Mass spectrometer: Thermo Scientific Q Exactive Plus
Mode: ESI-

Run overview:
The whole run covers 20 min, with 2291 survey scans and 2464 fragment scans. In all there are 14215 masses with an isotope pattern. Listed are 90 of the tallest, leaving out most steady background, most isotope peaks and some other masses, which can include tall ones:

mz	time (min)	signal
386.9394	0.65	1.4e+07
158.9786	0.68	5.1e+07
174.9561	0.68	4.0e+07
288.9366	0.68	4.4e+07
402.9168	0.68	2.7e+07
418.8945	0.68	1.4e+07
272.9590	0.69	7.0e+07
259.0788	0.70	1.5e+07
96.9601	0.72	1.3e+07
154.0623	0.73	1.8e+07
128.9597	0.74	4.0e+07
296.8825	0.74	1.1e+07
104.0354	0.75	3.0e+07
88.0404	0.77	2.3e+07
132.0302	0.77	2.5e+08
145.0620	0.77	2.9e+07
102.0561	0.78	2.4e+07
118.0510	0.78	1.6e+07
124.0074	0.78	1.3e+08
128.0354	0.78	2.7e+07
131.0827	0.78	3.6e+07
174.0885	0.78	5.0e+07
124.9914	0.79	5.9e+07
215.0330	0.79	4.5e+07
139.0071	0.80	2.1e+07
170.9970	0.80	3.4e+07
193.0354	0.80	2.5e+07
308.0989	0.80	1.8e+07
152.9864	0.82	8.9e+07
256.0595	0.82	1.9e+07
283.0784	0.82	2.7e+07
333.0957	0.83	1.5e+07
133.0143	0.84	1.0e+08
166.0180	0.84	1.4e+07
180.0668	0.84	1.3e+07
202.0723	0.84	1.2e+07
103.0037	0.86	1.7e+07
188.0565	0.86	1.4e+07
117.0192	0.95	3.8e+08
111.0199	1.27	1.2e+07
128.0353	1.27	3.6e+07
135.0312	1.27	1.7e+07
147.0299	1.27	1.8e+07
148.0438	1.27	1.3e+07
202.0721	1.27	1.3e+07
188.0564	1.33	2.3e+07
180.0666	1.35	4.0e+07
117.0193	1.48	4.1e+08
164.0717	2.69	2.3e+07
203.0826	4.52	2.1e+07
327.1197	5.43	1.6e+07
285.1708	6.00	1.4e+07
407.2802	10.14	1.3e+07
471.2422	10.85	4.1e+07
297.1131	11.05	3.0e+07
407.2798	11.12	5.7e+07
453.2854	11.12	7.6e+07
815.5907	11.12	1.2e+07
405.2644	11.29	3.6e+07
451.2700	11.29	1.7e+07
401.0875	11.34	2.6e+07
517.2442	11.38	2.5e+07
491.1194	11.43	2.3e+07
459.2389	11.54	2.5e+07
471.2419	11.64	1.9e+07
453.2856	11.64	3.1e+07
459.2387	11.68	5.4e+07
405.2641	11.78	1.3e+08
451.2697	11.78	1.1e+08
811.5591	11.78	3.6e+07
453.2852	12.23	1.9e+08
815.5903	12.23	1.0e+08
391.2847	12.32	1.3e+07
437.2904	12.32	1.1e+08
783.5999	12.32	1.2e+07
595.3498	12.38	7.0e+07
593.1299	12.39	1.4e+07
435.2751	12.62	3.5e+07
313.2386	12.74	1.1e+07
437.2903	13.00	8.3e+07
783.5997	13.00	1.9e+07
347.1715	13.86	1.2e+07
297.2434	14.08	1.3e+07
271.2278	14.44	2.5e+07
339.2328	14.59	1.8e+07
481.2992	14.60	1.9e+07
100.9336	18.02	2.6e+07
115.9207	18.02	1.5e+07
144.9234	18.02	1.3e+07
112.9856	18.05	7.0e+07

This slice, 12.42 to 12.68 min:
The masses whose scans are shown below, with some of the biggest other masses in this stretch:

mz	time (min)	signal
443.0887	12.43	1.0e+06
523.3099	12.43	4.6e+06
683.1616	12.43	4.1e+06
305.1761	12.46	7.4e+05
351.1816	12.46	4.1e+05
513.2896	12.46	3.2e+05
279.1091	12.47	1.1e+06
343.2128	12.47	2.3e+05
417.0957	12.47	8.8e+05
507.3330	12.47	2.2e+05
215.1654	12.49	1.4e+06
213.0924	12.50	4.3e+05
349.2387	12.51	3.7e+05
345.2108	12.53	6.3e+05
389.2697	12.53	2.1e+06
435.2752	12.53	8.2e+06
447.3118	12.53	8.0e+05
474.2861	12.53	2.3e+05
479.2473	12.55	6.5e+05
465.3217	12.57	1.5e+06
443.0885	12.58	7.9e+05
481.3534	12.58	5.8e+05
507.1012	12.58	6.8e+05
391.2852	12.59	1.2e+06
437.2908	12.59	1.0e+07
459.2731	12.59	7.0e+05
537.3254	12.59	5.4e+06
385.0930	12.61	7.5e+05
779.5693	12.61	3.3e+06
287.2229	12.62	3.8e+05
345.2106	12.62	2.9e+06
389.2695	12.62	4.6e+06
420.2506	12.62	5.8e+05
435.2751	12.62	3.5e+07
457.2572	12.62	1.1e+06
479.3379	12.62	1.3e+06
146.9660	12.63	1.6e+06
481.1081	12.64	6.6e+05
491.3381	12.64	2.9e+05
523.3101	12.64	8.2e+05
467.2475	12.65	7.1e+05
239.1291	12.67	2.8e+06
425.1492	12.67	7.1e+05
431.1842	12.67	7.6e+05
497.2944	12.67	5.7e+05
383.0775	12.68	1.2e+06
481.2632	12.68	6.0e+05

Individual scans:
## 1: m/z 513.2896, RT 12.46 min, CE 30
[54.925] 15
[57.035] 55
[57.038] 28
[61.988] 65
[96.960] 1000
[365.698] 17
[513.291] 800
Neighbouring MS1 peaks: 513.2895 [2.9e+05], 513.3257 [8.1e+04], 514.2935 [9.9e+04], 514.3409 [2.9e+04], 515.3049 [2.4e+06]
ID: Ion C27H45O7S-, likely [M-H]- of C27H46O7S; structure open. Confidence 0.97. Likely class: Steroids and steroid derivatives.
Structure candidates for C27H46O7S [M-H]-, most likely first: eurysterol A sulfonic acid, CC(C)CCCC(C)C1CCC2C1(C)CCC1C23CC(O)C2(O)CC(OS(=O)(=O)O)CCC12CO3, p=0.09 | CC(C)CCCC(C)C1CCC2C3=CC(OS(=O)(=O)O)C4(O)CC(O)CCC4(C)C3(O)CCC21C, p=0.09 | CC(C)CC(O)CC(C)C1CCC2C3CC4OC45C(O)C(OS(=O)(=O)O)CCC5(C)C3CCC12C, p=0.05 | CC(CC=CC(C)C1CCC2C1(C)CCC1C3(C)CCC(O)CC3CC(O)C12O)COS(=O)(=O)O, p=0.04 | not listed, p=0.73
Assigned peaks: 57.035 C3H5O- | 96.960 HO4S- | 513.291 precursor

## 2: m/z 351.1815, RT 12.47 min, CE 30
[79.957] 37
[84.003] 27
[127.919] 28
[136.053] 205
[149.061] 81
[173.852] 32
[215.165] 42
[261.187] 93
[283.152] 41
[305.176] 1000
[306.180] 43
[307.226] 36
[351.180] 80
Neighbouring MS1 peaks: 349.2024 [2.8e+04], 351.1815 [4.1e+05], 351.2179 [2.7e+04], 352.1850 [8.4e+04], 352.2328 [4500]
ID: Composition C19H27O6-; not identified further. Confidence 0.99.
Assigned peaks: 136.053 C8H8O2-• | 149.061 C9H9O2- | 215.165 C12H23O3- | 305.176 C18H25O4- | 351.180 precursor

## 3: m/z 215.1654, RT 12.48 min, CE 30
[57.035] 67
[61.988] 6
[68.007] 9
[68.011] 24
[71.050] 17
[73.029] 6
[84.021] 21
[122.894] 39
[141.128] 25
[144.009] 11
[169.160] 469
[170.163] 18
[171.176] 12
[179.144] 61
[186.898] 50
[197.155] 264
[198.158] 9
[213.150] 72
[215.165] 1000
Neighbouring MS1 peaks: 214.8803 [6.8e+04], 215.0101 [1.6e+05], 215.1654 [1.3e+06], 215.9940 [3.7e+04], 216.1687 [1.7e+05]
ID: Composition C12H23O3-; not identified further. Confidence 1.00.
Assigned peaks: 57.035 C3H5O- | 141.128 C9H17O- | 169.160 C11H21O- | 179.144 C12H19O- | 197.155 C12H21O2- | 215.165 precursor

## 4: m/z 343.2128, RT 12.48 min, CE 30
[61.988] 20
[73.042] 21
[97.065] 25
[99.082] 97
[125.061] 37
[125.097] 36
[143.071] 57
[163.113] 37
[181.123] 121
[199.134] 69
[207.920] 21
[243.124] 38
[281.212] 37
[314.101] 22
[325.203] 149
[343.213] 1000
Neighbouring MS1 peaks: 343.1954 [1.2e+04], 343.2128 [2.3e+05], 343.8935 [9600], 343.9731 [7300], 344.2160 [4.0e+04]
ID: Composition C18H31O6-; not identified further. Confidence 1.00.
Assigned peaks: 97.065 C6H9O- | 99.082 C6H11O- | 125.061 C7H9O2- | 125.097 C8H13O- | 143.071 C7H11O3- | 163.113 C11H15O- | 181.123 C11H17O2- | 199.134 C11H19O3- | 243.124 C12H19O5- | 281.212 C17H29O3- | 325.203 C18H29O5- | 343.213 precursor

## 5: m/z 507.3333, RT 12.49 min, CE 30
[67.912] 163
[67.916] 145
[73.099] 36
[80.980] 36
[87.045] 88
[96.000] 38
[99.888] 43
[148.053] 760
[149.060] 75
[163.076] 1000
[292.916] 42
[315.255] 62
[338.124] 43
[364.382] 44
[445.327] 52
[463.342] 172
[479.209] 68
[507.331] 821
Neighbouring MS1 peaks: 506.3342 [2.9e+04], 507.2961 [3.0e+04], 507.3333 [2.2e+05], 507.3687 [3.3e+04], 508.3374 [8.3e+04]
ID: Ion C29H47O7-, likely [M+CH3COO]- of C27H44O5; structure open. This ion alone may not settle the call. Confidence 0.80.
Assigned peaks: 87.045 C4H7O2- | 148.053 C9H8O2-• | 149.060 C9H9O2- | 163.076 C10H11O2- | 463.342 C28H47O5- | 507.331 precursor

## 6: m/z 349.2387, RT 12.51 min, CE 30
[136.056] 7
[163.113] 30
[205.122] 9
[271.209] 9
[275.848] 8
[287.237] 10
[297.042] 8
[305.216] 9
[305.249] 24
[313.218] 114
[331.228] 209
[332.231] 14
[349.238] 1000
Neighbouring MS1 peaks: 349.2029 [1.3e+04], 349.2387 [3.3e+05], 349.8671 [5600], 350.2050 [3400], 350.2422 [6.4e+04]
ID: Ion C21H33O4-, likely [M-H]- of C21H34O4; structure open. Confidence 0.94.
Assigned peaks: 163.113 C11H15O- | 287.237 C20H31O- | 305.249 C20H33O2- | 313.218 C21H29O2- | 331.228 C21H31O3- | 349.238 precursor

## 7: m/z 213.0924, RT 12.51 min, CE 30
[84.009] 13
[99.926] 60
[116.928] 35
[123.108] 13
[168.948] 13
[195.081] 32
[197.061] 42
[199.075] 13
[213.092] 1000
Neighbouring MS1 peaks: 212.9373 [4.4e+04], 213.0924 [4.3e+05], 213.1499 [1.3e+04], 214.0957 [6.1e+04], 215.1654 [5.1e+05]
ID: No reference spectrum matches. No formula scored well. Mass differences fit H2O to 195.081.

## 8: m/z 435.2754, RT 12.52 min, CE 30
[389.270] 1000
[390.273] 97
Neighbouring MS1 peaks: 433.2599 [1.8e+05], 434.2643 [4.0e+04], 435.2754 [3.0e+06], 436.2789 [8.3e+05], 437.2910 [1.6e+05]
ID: Composition C25H39O6-; not identified further. Confidence 1.00. Likely class: Steroids and steroid derivatives.
Assigned peaks: 389.270 C24H37O4-

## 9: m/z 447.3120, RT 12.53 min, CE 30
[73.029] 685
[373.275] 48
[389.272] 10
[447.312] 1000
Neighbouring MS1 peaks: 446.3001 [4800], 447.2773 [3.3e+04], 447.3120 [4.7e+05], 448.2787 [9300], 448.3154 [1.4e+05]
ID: Ion C27H43O5-, likely [M-H]- of C27H44O5; structure open. Confidence 0.98.
Structure candidates for C27H44O5 [M-H]-, most likely first: CC(CCC(O)C(C)C(=O)O)C1CCC2C3C(O)C=C4CC(O)CCC4(C)C3CCC12C, p=0.13 | CCC(=O)OC1CCC2(C)C(C1)CC(O)C1C2CCC2(C)C(C(C)CCC(=O)O)CCC12 (in silico), p=0.06 | not listed, p=0.81
Assigned peaks: 73.029 C3H5O2- | 373.275 C24H37O3- | 447.312 precursor

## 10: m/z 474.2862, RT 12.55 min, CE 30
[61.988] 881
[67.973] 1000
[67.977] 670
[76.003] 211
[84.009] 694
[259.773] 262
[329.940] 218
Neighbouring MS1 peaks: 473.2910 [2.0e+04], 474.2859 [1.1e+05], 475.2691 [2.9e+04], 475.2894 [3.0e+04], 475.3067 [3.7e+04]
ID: Tentative composition C27H40NO6-. Some main peaks are unassigned, so the spectrum may be mixed.

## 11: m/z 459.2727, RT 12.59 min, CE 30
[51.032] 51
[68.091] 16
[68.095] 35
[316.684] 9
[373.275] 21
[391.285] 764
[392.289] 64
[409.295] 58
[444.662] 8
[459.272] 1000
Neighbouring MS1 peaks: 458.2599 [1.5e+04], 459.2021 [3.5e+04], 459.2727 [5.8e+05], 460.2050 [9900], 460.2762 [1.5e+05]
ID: Composition C25H40NaO6-; not identified further. This ion alone may not settle the call. Confidence 0.98.
Assigned peaks: 391.285 C24H39O4- | 459.272 precursor

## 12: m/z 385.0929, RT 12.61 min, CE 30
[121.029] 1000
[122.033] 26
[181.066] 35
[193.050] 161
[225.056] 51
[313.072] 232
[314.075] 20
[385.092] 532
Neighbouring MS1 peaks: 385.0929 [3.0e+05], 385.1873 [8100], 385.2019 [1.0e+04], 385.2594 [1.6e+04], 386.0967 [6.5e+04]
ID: Ion C20H17O8-, likely [M-H]- of C20H18O8; structure open. Confidence 0.89.
Assigned peaks: 121.029 C7H5O2- | 193.050 C10H9O4- | 225.056 C14H9O3- | 313.072 C17H13O6- | 385.092 precursor

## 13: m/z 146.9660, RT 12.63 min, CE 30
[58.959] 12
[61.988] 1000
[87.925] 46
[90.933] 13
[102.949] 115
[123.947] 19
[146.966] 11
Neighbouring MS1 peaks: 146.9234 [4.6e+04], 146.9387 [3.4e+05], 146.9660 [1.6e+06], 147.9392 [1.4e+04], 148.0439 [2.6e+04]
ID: Likely inorganic or metal-containing ion. This scan alone may not settle the call. Confidence 0.78.

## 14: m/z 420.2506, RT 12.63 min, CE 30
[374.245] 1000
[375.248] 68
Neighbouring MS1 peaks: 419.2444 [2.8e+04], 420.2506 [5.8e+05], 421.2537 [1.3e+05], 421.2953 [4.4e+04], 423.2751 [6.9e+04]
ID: Composition C22H34N3O5-; not identified further. Confidence 0.98. Likely class: Benzene and substituted derivatives.
Assigned peaks: 374.245 C21H32N3O3-

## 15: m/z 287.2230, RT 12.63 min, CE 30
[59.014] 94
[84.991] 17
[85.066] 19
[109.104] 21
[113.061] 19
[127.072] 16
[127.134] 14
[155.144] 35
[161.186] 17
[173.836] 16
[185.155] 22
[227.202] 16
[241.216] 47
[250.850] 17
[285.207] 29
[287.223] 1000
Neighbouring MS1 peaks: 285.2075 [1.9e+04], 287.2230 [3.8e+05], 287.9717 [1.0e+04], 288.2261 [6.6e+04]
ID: Composition C16H31O4-; not identified further. Confidence 0.98.
Assigned peaks: 59.014 C2H3O2- | 85.066 C5H9O- | 113.061 C6H9O2- | 155.144 C10H19O- | 185.155 C11H21O2- | 227.202 C14H27O2- | 241.216 C15H29O2- | 287.223 precursor

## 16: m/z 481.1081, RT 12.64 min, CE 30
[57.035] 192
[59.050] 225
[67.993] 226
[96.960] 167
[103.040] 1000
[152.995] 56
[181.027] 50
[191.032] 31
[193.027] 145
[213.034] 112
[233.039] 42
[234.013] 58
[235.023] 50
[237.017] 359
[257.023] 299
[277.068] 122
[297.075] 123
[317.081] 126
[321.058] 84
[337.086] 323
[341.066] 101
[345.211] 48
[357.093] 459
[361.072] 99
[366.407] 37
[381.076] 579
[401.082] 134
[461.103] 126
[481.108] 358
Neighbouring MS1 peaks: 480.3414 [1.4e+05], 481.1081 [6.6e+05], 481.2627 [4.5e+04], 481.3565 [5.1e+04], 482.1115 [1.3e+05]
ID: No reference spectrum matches. Ranked ion formulas (unconfirmed): C27H20F3O3S- 0.24.

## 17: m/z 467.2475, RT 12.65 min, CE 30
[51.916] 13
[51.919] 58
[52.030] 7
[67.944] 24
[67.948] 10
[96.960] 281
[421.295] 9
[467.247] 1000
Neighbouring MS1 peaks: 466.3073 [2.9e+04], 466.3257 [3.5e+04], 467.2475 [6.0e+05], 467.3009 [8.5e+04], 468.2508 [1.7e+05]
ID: Ion C25H39O6S-, likely [M-H]- of C25H40O6S; structure open. Confidence 0.83.
Structure candidates for C25H40O6S [M-H]-, most likely first: halisulfate 9, CC1CCC2C(=CCCC2(C)C)C1(C)CCC(CCCC1=CC(=O)OC1)COS(=O)(=O)O, p=0.43 | CC1CCC2C(=CCCC2(C)C)C1(C)CCC(CCCC1=CCOC1=O)COS(=O)(=O)O, p=0.06 | not listed, p=0.51
Assigned peaks: 96.960 HO4S- | 467.247 precursor

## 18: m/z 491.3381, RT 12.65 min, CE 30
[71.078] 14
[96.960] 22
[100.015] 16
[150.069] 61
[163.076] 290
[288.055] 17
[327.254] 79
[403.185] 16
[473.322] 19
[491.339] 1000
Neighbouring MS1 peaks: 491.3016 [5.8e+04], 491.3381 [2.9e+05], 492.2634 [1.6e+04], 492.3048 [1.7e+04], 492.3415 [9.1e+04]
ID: Composition C29H47O6-; not identified further. Confidence 0.99.
Assigned peaks: 150.069 C9H10O2-• | 163.076 C10H11O2- | 327.254 C19H35O4- | 491.339 precursor

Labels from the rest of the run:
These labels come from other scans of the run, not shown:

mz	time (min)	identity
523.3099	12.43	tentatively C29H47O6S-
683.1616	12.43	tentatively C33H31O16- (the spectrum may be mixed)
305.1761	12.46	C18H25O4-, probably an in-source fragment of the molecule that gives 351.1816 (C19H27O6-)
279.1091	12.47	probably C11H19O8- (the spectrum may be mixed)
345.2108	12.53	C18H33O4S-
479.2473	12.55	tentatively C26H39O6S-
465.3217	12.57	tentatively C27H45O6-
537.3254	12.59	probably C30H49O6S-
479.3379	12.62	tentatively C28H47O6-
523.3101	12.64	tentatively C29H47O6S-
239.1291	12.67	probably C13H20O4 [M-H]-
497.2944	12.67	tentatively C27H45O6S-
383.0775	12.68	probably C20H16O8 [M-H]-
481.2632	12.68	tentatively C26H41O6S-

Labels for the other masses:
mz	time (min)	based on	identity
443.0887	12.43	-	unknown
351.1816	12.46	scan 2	C19H27O6-
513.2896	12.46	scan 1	probably C27H46O7S [M-H]-
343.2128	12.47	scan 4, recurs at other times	C18H31O6- (perhaps background, or a peak's tail)
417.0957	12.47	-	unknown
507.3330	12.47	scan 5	probably C27H44O5 [M+CH3COO]-
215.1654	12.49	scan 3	C12H23O3-
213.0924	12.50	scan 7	unknown
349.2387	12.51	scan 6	probably C21H34O4 [M-H]-
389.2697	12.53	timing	probably an in-source fragment of the molecule that gives 435.2752 (C25H39O6-)
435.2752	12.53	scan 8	C25H39O6-
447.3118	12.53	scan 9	probably C27H44O5 [M-H]-
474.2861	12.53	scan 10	tentatively C27H40NO6- (the spectrum may be mixed)
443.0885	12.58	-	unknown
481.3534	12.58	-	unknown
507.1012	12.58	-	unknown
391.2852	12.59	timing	probably an in-source fragment of the molecule that gives 459.2731 (C25H40NaO6-)
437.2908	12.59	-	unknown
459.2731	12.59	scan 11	probably C25H40NaO6-
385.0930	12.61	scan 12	probably C20H18O8 [M-H]-
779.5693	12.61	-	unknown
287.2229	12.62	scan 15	C16H31O4-
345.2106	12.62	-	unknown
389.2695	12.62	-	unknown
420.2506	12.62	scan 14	C22H34N3O5-
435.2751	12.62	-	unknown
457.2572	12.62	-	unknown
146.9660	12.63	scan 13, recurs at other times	probably an inorganic or metal-containing ion (perhaps background, or a peak's tail)
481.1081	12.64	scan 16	unknown
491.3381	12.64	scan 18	C29H47O6-
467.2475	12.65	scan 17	probably C25H40O6S [M-H]-
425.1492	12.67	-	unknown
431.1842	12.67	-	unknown